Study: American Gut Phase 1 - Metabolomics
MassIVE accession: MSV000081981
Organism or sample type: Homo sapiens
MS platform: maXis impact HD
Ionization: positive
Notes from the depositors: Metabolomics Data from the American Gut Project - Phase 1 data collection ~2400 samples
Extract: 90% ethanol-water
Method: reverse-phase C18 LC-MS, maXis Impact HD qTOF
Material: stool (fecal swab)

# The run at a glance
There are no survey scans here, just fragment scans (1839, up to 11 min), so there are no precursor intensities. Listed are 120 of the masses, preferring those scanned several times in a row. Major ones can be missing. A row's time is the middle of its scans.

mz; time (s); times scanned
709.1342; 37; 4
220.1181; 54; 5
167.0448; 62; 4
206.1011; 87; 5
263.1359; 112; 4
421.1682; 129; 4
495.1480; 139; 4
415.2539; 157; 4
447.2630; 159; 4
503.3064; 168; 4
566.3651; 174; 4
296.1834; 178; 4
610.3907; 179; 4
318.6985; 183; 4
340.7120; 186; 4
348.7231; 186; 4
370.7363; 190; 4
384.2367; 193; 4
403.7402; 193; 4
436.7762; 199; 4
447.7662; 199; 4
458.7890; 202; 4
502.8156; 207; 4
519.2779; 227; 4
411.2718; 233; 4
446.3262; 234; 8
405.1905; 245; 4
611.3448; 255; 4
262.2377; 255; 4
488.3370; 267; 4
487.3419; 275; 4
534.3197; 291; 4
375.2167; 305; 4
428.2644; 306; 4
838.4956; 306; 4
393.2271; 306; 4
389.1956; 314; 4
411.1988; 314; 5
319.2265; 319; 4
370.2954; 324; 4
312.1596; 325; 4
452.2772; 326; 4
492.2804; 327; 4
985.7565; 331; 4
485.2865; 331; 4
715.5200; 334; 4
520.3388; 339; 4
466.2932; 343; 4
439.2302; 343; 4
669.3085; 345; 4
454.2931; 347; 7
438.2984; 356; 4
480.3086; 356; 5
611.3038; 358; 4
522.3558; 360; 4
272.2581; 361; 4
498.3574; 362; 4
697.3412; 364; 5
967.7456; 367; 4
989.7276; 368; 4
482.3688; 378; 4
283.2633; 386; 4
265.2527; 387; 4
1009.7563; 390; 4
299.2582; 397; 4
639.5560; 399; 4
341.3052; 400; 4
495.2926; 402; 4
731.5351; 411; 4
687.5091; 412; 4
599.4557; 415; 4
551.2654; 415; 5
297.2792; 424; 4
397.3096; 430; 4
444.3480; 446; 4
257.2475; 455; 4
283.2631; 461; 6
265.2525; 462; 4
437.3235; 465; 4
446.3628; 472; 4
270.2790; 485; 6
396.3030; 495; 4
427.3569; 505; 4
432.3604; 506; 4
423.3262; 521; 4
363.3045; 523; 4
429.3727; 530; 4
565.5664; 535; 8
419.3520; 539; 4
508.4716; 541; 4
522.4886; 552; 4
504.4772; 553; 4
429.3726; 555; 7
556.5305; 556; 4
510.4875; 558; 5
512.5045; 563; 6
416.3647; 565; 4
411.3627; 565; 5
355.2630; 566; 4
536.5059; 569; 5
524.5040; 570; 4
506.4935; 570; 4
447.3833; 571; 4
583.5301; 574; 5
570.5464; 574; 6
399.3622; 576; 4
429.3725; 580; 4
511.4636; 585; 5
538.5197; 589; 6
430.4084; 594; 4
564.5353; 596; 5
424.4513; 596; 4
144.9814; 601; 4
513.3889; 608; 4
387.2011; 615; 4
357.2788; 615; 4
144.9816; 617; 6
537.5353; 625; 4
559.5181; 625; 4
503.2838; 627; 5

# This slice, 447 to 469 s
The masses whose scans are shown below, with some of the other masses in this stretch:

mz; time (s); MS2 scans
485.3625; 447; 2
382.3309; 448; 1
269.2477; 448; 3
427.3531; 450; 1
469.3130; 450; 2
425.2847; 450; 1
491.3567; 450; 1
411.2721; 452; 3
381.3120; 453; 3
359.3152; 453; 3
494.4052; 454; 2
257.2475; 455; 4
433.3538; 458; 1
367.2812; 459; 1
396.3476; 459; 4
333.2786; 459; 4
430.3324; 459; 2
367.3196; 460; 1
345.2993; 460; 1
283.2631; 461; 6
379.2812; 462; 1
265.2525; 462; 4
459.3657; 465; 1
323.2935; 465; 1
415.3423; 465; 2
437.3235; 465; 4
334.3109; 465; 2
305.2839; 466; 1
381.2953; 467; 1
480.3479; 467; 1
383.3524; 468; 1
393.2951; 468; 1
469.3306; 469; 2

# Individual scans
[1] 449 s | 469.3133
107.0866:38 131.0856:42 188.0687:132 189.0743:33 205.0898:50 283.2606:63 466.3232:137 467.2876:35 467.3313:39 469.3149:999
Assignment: Ion formula probably C24H46NaO7+. Another ion of the same compound would help confirm this.

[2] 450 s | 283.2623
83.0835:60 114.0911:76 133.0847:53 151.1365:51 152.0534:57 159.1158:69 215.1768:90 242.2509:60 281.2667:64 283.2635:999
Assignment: Ion formula C18H35O2+; adduct and structure open. A better scan would help confirm this.

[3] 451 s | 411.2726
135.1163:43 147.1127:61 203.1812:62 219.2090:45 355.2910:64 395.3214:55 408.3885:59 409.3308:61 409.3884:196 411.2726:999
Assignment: Small ions: 147.1127 C6H15N2O2+, 135.1163 C10H15+. No confident formula. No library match.

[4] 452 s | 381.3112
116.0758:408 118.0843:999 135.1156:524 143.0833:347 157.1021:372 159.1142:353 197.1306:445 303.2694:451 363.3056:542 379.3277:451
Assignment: Small ions: 157.1021 C12H13+. No confident formula. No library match.

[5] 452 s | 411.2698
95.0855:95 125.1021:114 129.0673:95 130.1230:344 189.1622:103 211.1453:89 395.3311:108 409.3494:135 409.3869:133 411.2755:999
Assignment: Small ions: 130.1230 C7H16NO+, 95.0855 C7H11+. No confident formula. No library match.

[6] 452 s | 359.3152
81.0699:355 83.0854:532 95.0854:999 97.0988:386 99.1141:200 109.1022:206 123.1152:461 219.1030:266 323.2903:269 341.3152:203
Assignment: Ion formula C21H43O4+; adduct and structure open.

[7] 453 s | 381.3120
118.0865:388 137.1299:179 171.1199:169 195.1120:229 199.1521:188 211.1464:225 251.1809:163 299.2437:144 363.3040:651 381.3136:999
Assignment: Small ions: 118.0865 C5H12NO2+. No confident formula. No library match.

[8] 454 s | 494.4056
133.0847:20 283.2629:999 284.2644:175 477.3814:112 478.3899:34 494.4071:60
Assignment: Ion formula C26H56NO7+; adduct and structure open. Some main peaks are unassigned, so the spectrum may be mixed.

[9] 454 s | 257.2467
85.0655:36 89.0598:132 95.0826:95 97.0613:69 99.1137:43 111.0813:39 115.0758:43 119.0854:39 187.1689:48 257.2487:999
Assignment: C16H33O2+; most likely C16H32O2 as [M+H]+. No structure assigned.

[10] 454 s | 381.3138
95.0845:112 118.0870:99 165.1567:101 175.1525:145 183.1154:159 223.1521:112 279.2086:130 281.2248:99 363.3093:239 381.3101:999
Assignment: Small ions: 118.0870 C5H12NO2+. No confident formula. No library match.

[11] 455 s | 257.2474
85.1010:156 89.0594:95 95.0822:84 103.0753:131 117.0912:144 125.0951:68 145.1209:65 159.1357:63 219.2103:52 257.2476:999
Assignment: Ion formula C16H33O2+; adduct and structure open.

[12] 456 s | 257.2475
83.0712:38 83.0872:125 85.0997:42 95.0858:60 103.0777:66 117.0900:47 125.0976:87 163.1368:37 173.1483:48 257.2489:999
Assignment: Ion formula C16H33O2+; adduct and structure open.

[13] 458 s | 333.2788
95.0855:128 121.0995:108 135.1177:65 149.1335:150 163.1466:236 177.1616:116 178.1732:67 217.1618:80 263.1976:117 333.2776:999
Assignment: Ion formula C22H37O2+; adduct and structure open.

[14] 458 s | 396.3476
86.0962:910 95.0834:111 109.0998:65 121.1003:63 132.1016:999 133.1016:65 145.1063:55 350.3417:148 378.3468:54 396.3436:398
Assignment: Probably FA 18:1 amide of leucine, C24H45NO3, as [M+H]+. (p = 0.79).
Peak formulas, by exact mass:
396.3436 = precursor
350.3417 = C23H44NO+
133.1016 = C10H13+
132.1016 = C6H14NO2+
121.1003 = C9H13+
86.0962 = C5H12N+

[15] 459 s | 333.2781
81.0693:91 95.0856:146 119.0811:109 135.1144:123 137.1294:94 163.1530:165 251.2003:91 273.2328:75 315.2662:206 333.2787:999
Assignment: Ion formula probably C22H37O2+.

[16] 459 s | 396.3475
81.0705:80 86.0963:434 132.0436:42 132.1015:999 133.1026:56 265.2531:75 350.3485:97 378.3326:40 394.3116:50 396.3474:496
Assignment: Probably FA 18:1 amide of leucine, C24H45NO3, as [M+H]+. (p = 0.80).
Peak formulas, by exact mass:
396.3474 = precursor
265.2531 = C18H33O+
132.1015 = C6H14NO2+
86.0963 = C5H12N+
81.0705 = C6H9+

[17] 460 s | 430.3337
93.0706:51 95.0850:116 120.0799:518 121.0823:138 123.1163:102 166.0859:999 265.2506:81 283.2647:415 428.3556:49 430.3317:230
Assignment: A weak lead: FA 18:1 amide of phenylalanine, C27H43NO3, [M+H]+. (p = 0.62).
Peak formulas, by exact mass:
430.3317 = precursor
283.2647 = C18H35O2+
166.0859 = C9H12NO2+
123.1163 = C9H15+
120.0799 = C8H10N+
95.0850 = C7H11+
93.0706 = C7H9+

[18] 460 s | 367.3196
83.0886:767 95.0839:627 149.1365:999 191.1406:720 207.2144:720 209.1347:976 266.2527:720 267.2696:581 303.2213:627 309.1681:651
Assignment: Ion formula probably C23H43O3+. A better scan would help confirm this.

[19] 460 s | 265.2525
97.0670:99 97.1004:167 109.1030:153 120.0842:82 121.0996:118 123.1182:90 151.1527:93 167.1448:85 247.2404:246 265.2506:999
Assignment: Ion formula C18H33O+; adduct and structure open.

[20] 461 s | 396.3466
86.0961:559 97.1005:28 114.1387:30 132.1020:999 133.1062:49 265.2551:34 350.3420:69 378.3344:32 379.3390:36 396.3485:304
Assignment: A weak lead: FA 18:1 amide of leucine, C24H45NO3, [M+H]+. A better scan would help confirm this. (p = 0.54).
Peak formulas, by exact mass:
396.3485 = precursor
350.3420 = C23H44NO+
132.1020 = C6H14NO2+
86.0961 = C5H12N+

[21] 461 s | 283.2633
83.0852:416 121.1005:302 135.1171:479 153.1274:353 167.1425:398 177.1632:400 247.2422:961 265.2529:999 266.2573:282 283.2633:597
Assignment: Ion formula C18H35O2+; adduct and structure open. (p = 1.00).
Peak formulas, by exact mass:
283.2633 = precursor
265.2529 = C18H33O+
247.2422 = C18H31+
167.1425 = C11H19O+
153.1274 = C10H17O+
135.1171 = C10H15+
121.1005 = C9H13+
83.0852 = C6H11+

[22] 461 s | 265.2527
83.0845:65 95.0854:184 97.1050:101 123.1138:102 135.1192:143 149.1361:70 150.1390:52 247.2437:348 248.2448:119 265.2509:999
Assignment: Ion formula C18H33O+; adduct and structure open.

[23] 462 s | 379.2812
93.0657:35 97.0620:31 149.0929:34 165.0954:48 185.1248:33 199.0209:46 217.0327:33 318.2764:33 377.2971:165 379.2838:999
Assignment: No confident formula. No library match.

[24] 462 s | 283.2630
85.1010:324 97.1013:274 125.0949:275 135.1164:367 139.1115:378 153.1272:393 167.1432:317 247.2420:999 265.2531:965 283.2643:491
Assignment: Ion formula C18H35O2+; adduct and structure open. (p = 1.00).
Peak formulas, by exact mass:
283.2643 = precursor
265.2531 = C18H33O+
247.2420 = C18H31+
167.1432 = C11H19O+
153.1272 = C10H17O+
139.1115 = C9H15O+
135.1164 = C10H15+
97.1013 = C7H13+
85.1010 = C6H13+

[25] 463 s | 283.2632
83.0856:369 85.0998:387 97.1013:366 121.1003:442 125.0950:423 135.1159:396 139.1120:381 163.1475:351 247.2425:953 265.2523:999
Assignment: Ion formula C18H35O2+; adduct and structure open. (p = 1.00).
Peak formulas, by exact mass:
265.2523 = C18H33O+
247.2425 = C18H31+
139.1120 = C9H15O+
135.1159 = C10H15+
121.1003 = C9H13+
97.1013 = C7H13+
83.0856 = C6H11+

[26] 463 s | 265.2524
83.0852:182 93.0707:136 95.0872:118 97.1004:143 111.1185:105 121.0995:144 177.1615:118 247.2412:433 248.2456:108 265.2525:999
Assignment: Ion formula C18H33O+; adduct and structure open. A better scan would help confirm this.

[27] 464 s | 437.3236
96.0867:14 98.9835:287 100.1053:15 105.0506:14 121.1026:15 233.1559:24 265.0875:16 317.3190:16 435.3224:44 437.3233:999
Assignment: Ion formula probably C24H46NaO5+. Another ion of the same compound would help confirm this. (p = 0.69)

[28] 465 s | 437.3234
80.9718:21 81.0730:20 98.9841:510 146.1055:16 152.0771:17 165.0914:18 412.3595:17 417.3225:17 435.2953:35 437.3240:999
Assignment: Ion formula probably C24H46NaO5+. Another ion of the same compound would help confirm this. (p = 0.63)

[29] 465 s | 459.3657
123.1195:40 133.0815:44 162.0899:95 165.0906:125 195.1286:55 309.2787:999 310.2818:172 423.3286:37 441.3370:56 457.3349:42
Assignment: C26H51O6+; most likely C26H50O6 as [M+H]+. No structure assigned. (p = 0.93). Class: Fatty Acyls.
Peak formulas, by exact mass:
309.2787 = C20H37O2+
165.0906 = C10H13O2+

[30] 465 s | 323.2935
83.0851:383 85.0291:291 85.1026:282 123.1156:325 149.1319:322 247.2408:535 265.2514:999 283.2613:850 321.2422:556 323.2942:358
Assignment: Ion formula C21H39O2+; adduct and structure open. (p = 0.94).
Structure candidates for C21H38O2 [M+H]+, most likely first:
0.31 prop-2-enyl (Z)-octadec-9-enoate, C=CCOC(=O)CCCCCCCC=CCCCCCCCC
0.07 prop-1-en-2-yl (Z)-octadec-9-enoate, C=C(C)OC(=O)CCCCCCCC=CCCCCCCCC
0.04 prop-1-enyl (Z)-octadec-9-enoate, CC=COC(=O)CCCCCCCC=CCCCCCCCC
0.04 cyclopropyl (Z)-octadec-9-enoate, CCCCCCCCC=CCCCCCCCC(=O)OC1CC1 (in silico)
0.54 not listed
Peak formulas, by exact mass:
323.2942 = precursor
283.2613 = C18H35O2+
265.2514 = C18H33O+
247.2408 = C18H31+
149.1319 = C11H17+
85.0291 = C4H5O2+
83.0851 = C6H11+

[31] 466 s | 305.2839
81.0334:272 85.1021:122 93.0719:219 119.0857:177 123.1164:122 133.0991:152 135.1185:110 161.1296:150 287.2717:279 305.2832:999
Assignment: Ion formula C21H37O+; adduct and structure open. (p = 0.98).
Peak formulas, by exact mass:
305.2832 = precursor
287.2717 = C21H35+
123.1164 = C9H15+
119.0857 = C9H11+
85.1021 = C6H13+
81.0334 = C5H5O+

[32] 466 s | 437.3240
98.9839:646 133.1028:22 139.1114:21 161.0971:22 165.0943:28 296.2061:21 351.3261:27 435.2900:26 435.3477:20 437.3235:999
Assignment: Ion formula probably C24H46NaO5+. Another ion of the same compound would help confirm this. (p = 0.68).
Peak formulas, by exact mass:
437.3235 = precursor
351.3261 = C23H43O2+

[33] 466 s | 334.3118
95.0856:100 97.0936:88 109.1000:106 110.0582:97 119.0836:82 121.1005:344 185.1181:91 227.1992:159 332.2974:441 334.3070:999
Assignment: Small ions: 121.1005 C9H13+, 95.0856 C7H11+. No confident formula. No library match.

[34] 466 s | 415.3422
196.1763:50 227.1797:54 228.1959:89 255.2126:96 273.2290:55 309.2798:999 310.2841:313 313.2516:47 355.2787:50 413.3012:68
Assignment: C24H47O5+; most likely C24H46O5 as [M+H]+. No structure assigned. (p = 0.75). Class: Fatty Acyls.
Structure candidates for C24H46O5 [M+H]+, most likely first:
0.43 2-[2-(2-hydroxyethoxy)ethoxy]ethyl (Z)-octadec-9-enoate, CCCCCCCCC=CCCCCCCCC(=O)OCCOCCOCCO
0.04 2-(hydroxymethyl)-4-[(E)-octadec-10-enoxy]oxane-3,5-diol, CCCCCCCC=CCCCCCCCCCOC1C(O)COC(CO)C1O
0.53 not listed
Peak formulas, by exact mass:
313.2516 = C22H33O+
309.2798 = C20H37O2+
227.1797 = C17H23+

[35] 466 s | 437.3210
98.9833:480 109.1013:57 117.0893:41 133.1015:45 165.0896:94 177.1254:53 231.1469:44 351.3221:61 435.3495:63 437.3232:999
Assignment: Appears at about the same time as scan 34, and together they fit one molecule, C24H46O5, as [M+H]+ there and [M+Na]+ here. Going by this scan only: Neutral losses: C3H2O3 to 351.3221. Small ions: 133.1015 C10H13+, 109.1013 C8H13+. No confident formula. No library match.

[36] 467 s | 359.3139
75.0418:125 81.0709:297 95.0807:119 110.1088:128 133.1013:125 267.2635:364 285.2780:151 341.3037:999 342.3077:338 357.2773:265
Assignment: Probably MG 18:0, C21H42O4, as [M+H]+.

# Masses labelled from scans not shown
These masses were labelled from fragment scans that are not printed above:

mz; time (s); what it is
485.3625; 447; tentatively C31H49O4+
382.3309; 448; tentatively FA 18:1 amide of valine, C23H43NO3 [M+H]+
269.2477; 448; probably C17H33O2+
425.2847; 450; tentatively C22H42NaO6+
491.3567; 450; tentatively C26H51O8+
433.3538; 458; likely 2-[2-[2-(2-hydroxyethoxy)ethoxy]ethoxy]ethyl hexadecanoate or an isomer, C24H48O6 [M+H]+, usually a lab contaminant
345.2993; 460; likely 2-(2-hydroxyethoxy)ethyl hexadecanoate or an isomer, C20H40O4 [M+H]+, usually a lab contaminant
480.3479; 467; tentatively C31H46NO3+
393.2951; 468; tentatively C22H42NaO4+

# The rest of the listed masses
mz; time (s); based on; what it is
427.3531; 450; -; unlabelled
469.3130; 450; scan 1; tentatively C24H46NaO7+
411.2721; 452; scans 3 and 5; unlabelled
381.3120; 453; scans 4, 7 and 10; unlabelled
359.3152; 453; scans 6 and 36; likely MG 18:0, C21H42O4 [M+H]+
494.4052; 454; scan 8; probably C26H56NO7+ (the spectrum may be mixed)
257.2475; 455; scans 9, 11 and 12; probably C16H32O2 [M+H]+
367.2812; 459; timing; probably [M+Na]+ of the molecule that gives 345.2993 (likely 2-(2-hydroxyethoxy)ethyl hexadecanoate or an isomer), usually a lab contaminant
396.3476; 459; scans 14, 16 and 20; likely FA 18:1 amide of leucine, C24H45NO3 [M+H]+
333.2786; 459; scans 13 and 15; probably C22H37O2+
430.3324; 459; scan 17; tentatively FA 18:1 amide of phenylalanine, C27H43NO3 [M+H]+
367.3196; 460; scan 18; tentatively C23H43O3+
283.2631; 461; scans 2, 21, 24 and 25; probably C18H35O2+
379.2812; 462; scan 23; unlabelled
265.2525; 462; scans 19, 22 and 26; probably C18H33O+
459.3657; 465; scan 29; probably C26H50O6 [M+H]+
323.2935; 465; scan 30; C21H39O2+
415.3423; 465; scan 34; probably C24H46O5 [M+H]+
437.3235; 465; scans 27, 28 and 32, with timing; probably [M+Na]+ of the molecule that gives 415.3423 (C24H46O5)
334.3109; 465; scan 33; unlabelled
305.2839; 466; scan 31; C21H37O+
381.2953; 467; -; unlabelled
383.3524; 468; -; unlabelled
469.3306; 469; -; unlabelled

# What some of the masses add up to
- At 460 s, 2 masses probably come from one molecule, likely 2-(2-hydroxyethoxy)ethyl hexadecanoate or an isomer (C20H40O4), usually a lab contaminant: 345.2993 [M+H]+ and 367.2812 [M+Na]+.
- At 465 s, 2 masses probably come from one molecule, C24H46O5: 415.3423 [M+H]+ and 437.3235 [M+Na]+.